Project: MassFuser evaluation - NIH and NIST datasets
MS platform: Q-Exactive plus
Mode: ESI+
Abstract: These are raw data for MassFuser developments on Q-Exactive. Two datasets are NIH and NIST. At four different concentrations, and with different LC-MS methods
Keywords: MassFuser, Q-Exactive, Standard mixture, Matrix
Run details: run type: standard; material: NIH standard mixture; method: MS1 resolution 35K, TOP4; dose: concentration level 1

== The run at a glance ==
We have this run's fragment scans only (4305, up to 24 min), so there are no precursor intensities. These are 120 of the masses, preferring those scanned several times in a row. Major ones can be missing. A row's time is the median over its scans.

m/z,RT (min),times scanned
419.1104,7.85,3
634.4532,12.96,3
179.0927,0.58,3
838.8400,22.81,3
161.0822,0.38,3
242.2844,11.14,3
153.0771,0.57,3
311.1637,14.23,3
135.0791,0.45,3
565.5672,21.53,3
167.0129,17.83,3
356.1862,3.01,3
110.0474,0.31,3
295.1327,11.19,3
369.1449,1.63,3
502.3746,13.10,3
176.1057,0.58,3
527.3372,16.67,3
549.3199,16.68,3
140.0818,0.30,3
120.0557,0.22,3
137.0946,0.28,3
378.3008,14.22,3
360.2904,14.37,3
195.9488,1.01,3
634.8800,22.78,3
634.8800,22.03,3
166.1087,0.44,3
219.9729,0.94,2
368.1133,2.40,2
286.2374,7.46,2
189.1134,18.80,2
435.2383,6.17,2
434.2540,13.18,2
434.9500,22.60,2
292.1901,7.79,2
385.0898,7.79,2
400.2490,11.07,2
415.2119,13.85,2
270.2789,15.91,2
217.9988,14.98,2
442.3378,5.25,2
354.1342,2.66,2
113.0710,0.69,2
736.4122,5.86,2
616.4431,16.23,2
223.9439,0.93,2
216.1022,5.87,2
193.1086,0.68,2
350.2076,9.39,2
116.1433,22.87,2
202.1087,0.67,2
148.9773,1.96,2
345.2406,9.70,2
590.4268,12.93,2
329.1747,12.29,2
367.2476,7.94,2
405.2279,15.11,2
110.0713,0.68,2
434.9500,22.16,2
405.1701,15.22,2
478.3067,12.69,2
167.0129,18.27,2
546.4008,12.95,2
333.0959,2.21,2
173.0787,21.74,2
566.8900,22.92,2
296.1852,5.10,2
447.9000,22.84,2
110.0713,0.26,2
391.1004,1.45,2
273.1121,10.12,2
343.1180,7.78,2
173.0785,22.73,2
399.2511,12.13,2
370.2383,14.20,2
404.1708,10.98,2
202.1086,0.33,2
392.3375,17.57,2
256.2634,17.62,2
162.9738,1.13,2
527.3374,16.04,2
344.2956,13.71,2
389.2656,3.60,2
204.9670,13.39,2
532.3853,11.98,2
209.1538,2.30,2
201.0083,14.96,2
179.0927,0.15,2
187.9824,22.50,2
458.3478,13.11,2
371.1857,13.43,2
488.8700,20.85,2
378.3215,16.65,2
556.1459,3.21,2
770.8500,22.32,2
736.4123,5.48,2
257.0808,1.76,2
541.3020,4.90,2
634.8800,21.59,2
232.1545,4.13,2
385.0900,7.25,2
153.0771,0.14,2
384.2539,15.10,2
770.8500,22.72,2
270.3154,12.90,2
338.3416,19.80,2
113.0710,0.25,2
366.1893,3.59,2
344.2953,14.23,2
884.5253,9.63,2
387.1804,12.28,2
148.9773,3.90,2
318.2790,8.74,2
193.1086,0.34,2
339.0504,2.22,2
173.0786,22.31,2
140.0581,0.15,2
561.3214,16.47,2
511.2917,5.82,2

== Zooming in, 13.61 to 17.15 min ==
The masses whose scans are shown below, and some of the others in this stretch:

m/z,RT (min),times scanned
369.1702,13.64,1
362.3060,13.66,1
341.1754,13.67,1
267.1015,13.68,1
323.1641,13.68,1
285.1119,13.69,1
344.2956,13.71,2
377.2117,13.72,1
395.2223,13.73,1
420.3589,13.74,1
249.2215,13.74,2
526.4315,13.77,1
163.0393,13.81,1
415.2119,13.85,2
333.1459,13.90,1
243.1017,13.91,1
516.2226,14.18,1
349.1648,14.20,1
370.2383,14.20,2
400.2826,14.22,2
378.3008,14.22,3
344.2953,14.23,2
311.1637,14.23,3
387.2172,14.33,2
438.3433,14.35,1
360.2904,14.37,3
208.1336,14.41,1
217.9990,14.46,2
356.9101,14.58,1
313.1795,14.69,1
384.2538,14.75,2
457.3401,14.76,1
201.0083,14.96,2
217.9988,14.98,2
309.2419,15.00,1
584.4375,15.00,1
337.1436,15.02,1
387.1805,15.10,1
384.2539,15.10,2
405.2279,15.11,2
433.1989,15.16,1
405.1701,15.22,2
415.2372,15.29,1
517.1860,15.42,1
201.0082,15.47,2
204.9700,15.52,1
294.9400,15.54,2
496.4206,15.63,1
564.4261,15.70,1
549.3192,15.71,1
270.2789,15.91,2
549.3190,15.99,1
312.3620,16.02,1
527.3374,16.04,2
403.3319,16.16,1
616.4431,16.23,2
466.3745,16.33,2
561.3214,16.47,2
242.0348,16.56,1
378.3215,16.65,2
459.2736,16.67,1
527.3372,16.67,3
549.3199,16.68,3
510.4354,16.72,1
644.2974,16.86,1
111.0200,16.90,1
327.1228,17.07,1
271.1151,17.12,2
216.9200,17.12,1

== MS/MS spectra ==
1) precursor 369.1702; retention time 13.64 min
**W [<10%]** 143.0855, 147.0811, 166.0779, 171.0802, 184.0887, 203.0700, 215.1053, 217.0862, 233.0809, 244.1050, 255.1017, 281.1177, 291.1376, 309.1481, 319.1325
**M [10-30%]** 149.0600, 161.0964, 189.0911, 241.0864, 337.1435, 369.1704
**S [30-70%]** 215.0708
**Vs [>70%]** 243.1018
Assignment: Best ion formula, uncertain: C22H25O5+.
Peak formulas, by exact mass:
369.1704 C22H25O5+ precursor
337.1435 C21H21O4+ loss of CH4O
319.1325 C21H19O3+
309.1481 C20H21O3+ loss of C2H4O2
255.1017 C16H15O3+
243.1018 C15H15O3+
241.0864 C15H13O3+
233.0809 C13H13O4+
217.0862 C13H13O3+
215.0708 C13H11O3+
189.0911 C12H13O2+
171.0802 C12H11O+
161.0964 C11H13O+
149.0600 C9H9O2+
143.0855 C11H11+

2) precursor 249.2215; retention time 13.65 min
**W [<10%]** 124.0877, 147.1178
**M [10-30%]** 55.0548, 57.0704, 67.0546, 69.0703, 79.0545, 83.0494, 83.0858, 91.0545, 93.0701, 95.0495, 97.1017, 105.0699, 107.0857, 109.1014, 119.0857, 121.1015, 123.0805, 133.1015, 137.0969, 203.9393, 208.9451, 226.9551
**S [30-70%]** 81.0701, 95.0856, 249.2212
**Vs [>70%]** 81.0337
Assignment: Composition C17H29O+; not identified further.
Peak formulas, by exact mass:
249.2212 C17H29O+ precursor
147.1178 C11H15+
137.0969 C9H13O+
133.1015 C10H13+
123.0805 C8H11O+
121.1015 C9H13+
119.0857 C9H11+
109.1014 C8H13+
107.0857 C8H11+
105.0699 C8H9+
97.1017 C7H13+
95.0856 C7H11+
95.0495 C6H7O+
93.0701 C7H9+
91.0545 C7H7+
83.0858 C6H11+
83.0494 C5H7O+
81.0701 C6H9+
81.0337 C5H5O+
79.0545 C6H7+
69.0703 C5H9+
67.0546 C5H7+
57.0704 C4H9+
55.0548 C4H7+

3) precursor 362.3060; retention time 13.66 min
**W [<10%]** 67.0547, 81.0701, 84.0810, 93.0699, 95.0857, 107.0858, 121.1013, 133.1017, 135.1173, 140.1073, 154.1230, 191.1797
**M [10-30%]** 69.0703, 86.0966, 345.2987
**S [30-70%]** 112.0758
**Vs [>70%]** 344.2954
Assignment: Composition C23H40NO2+; not identified further.
Peak formulas, by exact mass:
344.2954 C23H38NO+ loss of H2O
154.1230 C9H16NO+
140.1073 C8H14NO+
121.1013 C9H13+
112.0758 C6H10NO+
93.0699 C7H9+
86.0966 C5H12N+
84.0810 C5H10N+
81.0701 C6H9+
69.0703 C5H9+
67.0547 C5H7+

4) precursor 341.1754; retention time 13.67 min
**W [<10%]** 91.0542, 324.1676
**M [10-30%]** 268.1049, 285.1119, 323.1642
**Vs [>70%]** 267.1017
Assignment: Neutral formula C21H24O4 ([M+H]+); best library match 2-hydroxy-4-methoxy-3-(3-methylbut-2-enyl)-6-(2-phenylethyl)benzoic acid, SMILES COc1cc(CCc2ccccc2)c(C(=O)O)c(O)c1CC=C(C)C. Class: Stilbenes.
Peak formulas, by exact mass:
323.1642 C21H23O3+ loss of H2O
285.1119 C17H17O4+ (piece *Cc1c(OC)cc(CCc2ccccc2)c(C(=O)O)c1O)
267.1017 C17H15O3+ loss of C4H10O
91.0542 C7H7+ benzyl/tropylium

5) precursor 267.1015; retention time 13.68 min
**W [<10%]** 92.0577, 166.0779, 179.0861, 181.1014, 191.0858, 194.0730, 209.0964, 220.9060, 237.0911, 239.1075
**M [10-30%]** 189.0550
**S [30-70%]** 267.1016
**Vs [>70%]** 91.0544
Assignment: Composition C17H15O3+; not identified further.
Peak formulas, by exact mass:
267.1016 C17H15O3+ precursor
239.1075 C16H15O2+ loss of CO
237.0911 C16H13O2+ loss of CH2O
209.0964 C15H13O+ loss of C2H2O2
191.0858 C15H11+ loss of C2H4O3
189.0550 C11H9O3+ loss of C6H6
181.1014 C14H13+ loss of C3H2O3
179.0861 C14H11+ loss of C3H4O3
91.0544 C7H7+

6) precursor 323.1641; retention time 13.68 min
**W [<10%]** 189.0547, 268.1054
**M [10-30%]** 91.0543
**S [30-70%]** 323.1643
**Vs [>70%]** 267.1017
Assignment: Appears at about the same time as scan 4, and the two masses fit one molecule, C21H24O4, as [M+H]+ there and [M+H-H2O]+ here. So this ion is probably C21H23O3+.
Peak formulas, by exact mass:
323.1643 C21H23O3+ precursor
267.1017 C17H15O3+ loss of C4H8
189.0547 C11H9O3+
91.0543 C7H7+

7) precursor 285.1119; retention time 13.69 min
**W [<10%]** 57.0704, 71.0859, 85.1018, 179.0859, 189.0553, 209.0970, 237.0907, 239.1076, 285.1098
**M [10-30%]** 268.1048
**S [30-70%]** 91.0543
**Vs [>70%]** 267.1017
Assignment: Composition C17H17O4+; not identified further.
Peak formulas, by exact mass:
285.1098 C17H17O4+ precursor
267.1017 C17H15O3+ loss of H2O
237.0907 C16H13O2+ loss of CH4O2
189.0553 C11H9O3+ loss of C6H8O
91.0543 C7H7+
71.0859 C5H11+
57.0704 C4H9+

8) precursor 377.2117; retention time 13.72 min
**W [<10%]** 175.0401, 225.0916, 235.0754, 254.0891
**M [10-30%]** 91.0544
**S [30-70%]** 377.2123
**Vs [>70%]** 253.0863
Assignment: Composition C25H29O3+; not identified further.
Peak formulas, by exact mass:
377.2123 C25H29O3+ precursor
253.0863 C16H13O3+
225.0916 C15H13O2+
175.0401 C10H7O3+
91.0544 C7H7+

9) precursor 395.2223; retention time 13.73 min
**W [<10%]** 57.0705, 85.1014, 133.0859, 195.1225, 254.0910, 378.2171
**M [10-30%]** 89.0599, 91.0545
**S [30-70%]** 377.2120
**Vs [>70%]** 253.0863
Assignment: Composition C25H31O4+; not identified further. Likely class: Stilbenes.
Peak formulas, by exact mass:
377.2120 C25H29O3+ loss of H2O
253.0863 C16H13O3+
91.0545 C7H7+
85.1014 C6H13+

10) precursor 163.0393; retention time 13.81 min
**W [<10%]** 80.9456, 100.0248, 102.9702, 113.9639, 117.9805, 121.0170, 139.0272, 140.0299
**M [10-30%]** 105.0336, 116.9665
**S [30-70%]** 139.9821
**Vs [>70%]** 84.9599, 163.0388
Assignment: Best ion formula, uncertain: C9H7O3+. The call may need more than this one scan.

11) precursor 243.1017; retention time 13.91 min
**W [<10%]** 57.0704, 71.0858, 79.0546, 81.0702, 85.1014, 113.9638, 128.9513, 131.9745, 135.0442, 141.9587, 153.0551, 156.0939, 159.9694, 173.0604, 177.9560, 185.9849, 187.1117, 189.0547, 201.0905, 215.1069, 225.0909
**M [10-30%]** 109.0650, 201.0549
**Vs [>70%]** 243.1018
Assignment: Composition C15H15O3+; not identified further. Likely class: Coumarins and derivatives.
Candidates for C15H14O3 [M+H]+, with the chance of each:
2,2,7-trimethylpyrano[3,2-c]chromen-5-one, Cc1cccc2c3c(c(=O)oc12)C=CC(C)(C)O3 (11%)
Bothrioclinin, Cc1cccc2oc(=O)c3c(c12)OC(C)(C)C=C3 (7%)
2,2,9-trimethylpyrano[3,2-c]chromen-5-one, Cc1ccc2oc(=O)c3c(c2c1)OC(C)(C)C=C3 (5%)
none of these (77%)
Peak formulas, by exact mass:
243.1018 C15H15O3+ precursor
225.0909 C15H13O2+ loss of H2O
215.1069 C14H15O2+ loss of CO
201.0905 C13H13O2+ loss of C2H2O
201.0549 C12H9O3+ loss of C3H6
189.0547 C11H9O3+ loss of C4H6
187.1117 C13H15O+ loss of C2O2
173.0604 C11H9O2+ loss of C4H6O
153.0551 C8H9O3+ loss of C7H6
135.0442 C8H7O2+
109.0650 C7H9O+
81.0702 C6H9+
79.0546 C6H7+
57.0704 C4H9+

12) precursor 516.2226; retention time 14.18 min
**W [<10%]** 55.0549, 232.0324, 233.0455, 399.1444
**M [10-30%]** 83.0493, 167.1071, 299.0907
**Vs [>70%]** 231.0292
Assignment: Small ions: 167.1071 C10H15O2+, 83.0493 C5H7O+, 55.0549 C4H7+.

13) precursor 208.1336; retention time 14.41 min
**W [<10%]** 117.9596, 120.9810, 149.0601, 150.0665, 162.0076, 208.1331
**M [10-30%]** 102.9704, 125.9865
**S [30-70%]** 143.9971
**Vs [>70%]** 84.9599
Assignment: Best ion formula, uncertain: C12H18NO2+. Some main peaks are unassigned, so the spectrum may be mixed.

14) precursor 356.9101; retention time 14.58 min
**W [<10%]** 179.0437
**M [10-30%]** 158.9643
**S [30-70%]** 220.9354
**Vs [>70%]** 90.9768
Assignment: Likely inorganic or metal-containing ion.

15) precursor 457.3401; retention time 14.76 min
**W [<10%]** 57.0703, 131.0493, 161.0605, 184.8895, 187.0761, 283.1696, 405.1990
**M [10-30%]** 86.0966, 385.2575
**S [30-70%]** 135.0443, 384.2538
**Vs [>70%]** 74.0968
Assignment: Small ions: 86.0966 C5H12N+, 74.0968 C4H12N+.

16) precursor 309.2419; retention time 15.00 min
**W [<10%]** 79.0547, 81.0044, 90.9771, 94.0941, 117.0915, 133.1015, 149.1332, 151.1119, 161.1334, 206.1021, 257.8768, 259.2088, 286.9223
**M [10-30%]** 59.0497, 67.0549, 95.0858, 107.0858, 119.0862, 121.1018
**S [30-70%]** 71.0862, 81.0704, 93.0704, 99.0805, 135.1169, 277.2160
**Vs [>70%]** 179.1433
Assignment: A weak lead: FA 18:3;O methyl ester, C19H32O3, [M+H]+.
Peak formulas, by exact mass:
277.2160 C18H29O2+ loss of CH4O
179.1433 C12H19O+
161.1334 C12H17+
151.1119 C10H15O+
149.1332 C11H17+
135.1169 C10H15+
133.1015 C10H13+
121.1018 C9H13+
119.0862 C9H11+
117.0915 C6H13O2+
107.0858 C8H11+
99.0805 C6H11O+
95.0858 C7H11+
93.0704 C7H9+
81.0704 C6H9+
79.0547 C6H7+
71.0862 C5H11+
67.0549 C5H7+
59.0497 C3H7O+

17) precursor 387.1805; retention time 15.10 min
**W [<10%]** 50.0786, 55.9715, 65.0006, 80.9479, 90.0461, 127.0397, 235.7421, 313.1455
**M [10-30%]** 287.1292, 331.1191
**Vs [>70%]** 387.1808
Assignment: Likely formula C22H26O6 ([M+H]+, ion C22H27O6+). A better scan would help confirm this.
Peak formulas, by exact mass:
387.1808 C22H27O6+ precursor
331.1191 C18H19O6+ loss of C4H8
287.1292 C17H19O4+
127.0397 C6H7O3+
90.0461 C7H6+•

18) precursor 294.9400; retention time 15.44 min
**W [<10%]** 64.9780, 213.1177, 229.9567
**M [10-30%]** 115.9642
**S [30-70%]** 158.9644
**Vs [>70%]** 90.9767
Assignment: Likely salt cluster ion.

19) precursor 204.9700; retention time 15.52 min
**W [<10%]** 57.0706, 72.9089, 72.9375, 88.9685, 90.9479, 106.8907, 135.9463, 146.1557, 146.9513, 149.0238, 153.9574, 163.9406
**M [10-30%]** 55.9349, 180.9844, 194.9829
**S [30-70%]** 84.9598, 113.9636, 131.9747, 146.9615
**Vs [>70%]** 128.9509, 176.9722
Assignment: Likely inorganic or metal-containing ion.

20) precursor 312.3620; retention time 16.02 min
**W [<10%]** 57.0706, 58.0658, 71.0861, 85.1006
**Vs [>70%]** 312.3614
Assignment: Likely formula C21H45N ([M+H]+, ion C21H46N+). Likely class: Organonitrogen compounds.
Candidates for C21H45N [M+H]+, with the chance of each:
N,N-dimethylnonadecan-1-amine, CCCCCCCCCCCCCCCCCCCN(C)C (33%)
none of these (67%)
Peak formulas, by exact mass:
312.3614 C21H46N+ precursor
85.1006 C6H13+
71.0861 C5H11+
58.0658 C3H8N+
57.0706 C4H9+

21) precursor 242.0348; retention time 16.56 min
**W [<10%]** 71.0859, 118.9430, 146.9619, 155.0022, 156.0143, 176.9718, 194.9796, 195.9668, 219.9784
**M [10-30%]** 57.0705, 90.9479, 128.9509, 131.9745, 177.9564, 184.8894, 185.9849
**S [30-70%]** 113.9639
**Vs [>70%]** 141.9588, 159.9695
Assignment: Likely inorganic or metal-containing ion.

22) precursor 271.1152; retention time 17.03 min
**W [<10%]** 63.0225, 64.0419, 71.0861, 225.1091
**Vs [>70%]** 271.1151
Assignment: Best ion formula, uncertain: C11H20NaO6+.
Peak formulas, by exact mass:
271.1151 C11H20NaO6+ precursor
225.1091 C10H18NaO4+ loss of CH2O2
71.0861 C5H11+
63.0225 C5H3+

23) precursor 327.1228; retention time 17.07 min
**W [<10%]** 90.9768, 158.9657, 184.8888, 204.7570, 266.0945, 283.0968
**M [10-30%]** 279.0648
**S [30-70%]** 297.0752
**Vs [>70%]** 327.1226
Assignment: Composition C19H19O5+; not identified further. A better scan would help confirm this.
Peak formulas, by exact mass:
327.1226 C19H19O5+ precursor
297.0752 C17H13O5+ loss of C2H6
283.0968 C17H15O4+ loss of C2H4O
279.0648 C17H11O4+

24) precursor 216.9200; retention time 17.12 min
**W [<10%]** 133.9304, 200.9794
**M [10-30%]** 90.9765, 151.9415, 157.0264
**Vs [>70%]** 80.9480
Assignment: Likely inorganic or metal-containing ion.

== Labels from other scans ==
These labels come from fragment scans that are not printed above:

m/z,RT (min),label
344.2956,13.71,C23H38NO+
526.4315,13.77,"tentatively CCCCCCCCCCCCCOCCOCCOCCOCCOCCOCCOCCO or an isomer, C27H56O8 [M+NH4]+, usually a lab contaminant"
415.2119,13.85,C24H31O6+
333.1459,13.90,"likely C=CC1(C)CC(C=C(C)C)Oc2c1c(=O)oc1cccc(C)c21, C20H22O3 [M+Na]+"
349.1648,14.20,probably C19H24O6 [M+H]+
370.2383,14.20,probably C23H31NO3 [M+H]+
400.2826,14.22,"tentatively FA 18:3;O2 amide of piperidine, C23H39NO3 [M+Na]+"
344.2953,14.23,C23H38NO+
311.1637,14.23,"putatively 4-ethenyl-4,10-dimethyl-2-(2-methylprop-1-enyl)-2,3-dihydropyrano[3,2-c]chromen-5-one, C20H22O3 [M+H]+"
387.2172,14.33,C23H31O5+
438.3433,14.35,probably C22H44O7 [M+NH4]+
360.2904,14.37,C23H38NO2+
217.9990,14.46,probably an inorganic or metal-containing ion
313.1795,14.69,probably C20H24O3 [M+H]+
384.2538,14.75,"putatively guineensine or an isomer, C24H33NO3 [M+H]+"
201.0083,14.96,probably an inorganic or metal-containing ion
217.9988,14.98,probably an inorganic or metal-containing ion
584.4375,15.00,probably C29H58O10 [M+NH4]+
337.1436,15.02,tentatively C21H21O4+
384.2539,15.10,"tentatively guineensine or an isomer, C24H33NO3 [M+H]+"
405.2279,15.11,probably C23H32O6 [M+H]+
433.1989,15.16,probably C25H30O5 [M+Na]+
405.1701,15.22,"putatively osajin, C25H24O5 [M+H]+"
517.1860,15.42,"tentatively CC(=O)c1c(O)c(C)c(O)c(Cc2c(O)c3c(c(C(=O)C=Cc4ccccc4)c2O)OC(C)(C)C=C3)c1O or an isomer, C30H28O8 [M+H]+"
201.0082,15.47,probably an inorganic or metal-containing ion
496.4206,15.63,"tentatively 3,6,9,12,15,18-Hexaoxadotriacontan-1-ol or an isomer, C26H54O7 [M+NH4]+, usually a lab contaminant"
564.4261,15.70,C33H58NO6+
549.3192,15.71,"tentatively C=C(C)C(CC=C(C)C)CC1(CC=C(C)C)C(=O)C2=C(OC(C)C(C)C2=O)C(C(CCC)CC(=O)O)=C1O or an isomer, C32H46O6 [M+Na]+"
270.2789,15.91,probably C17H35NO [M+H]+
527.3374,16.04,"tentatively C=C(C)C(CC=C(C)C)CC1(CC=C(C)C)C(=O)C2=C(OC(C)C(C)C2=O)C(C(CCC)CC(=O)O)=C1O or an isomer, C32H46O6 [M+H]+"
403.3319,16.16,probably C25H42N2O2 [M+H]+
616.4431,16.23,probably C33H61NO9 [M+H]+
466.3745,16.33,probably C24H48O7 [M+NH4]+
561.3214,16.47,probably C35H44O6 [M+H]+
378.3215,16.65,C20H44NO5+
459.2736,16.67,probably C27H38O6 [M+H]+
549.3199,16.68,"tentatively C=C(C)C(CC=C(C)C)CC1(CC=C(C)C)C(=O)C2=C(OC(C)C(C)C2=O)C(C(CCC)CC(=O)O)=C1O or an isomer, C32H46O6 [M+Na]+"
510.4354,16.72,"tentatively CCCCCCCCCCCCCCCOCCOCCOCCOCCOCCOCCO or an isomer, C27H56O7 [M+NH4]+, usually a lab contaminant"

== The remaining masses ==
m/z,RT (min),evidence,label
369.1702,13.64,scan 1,tentatively C22H25O5+
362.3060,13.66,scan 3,C23H40NO2+
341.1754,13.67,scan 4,"putatively 2-hydroxy-4-methoxy-3-(3-methylbut-2-enyl)-6-(2-phenylethyl)benzoic acid, C21H24O4 [M+H]+"
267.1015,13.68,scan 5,C17H15O3+
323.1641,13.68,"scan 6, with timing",probably [M+H-H2O]+ of the molecule that gives 341.1754 (C21H24O4)
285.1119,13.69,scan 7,C17H17O4+
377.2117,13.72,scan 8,C25H29O3+
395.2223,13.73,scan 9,C25H31O4+
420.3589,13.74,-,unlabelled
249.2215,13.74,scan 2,C17H29O+
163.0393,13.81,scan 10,tentatively C9H7O3+
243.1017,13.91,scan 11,C15H15O3+
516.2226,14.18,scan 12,unlabelled
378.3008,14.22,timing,probably [M+H]+ of the molecule that gives 400.2826 (tentatively FA 18:3;O2 amide of piperidine)
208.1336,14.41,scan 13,tentatively C12H18NO2+ (the spectrum may be mixed)
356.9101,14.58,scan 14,probably an inorganic or metal-containing ion
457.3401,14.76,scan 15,unlabelled
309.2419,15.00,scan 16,"tentatively FA 18:3;O methyl ester, C19H32O3 [M+H]+"
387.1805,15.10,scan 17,probably C22H26O6 [M+H]+
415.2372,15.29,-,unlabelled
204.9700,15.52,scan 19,probably an inorganic or metal-containing ion
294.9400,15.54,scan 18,probably a salt cluster ion
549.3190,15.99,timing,probably [M+Na]+ of the molecule that gives 527.3374 (C32H46O6)
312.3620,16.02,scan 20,probably C21H45N [M+H]+
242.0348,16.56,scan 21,probably an inorganic or metal-containing ion
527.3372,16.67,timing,probably [M+H]+ of the molecule that gives 549.3199 (C32H46O6)
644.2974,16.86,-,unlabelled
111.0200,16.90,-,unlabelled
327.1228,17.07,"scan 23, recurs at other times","probably C19H19O5+ (perhaps background, or a peak's tail)"
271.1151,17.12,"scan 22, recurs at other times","tentatively C11H20NaO6+ (perhaps background, or a peak's tail)"
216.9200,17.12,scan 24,probably an inorganic or metal-containing ion

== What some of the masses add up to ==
- At 13.67 min, 2 masses probably come from one molecule, putatively 2-hydroxy-4-methoxy-3-(3-methylbut-2-enyl)-6-(2-phenylethyl)benzoic acid (C21H24O4): 341.1754 [M+H]+ and 323.1641 [M+H-H2O]+.
- At 14.22 min, 2 masses probably come from one molecule, tentatively FA 18:3;O2 amide of piperidine (C23H39NO3): 400.2826 [M+Na]+ and 378.3008 [M+H]+.
- At 16.04 min, 2 masses probably come from one molecule, tentatively C=C(C)C(CC=C(C)C)CC1(CC=C(C)C)C(=O)C2=C(OC(C)C(C)C2=O)C(C(CCC)CC(=O)O)=C1O or an isomer (C32H46O6): 527.3374 [M+H]+ and 549.3190 [M+Na]+.
- At 16.68 min, 2 masses probably come from one molecule, tentatively C=C(C)C(CC=C(C)C)CC1(CC=C(C)C)C(=O)C2=C(OC(C)C(C)C2=O)C(C(CCC)CC(=O)O)=C1O or an isomer (C32H46O6): 549.3199 [M+Na]+ and 527.3372 [M+H]+.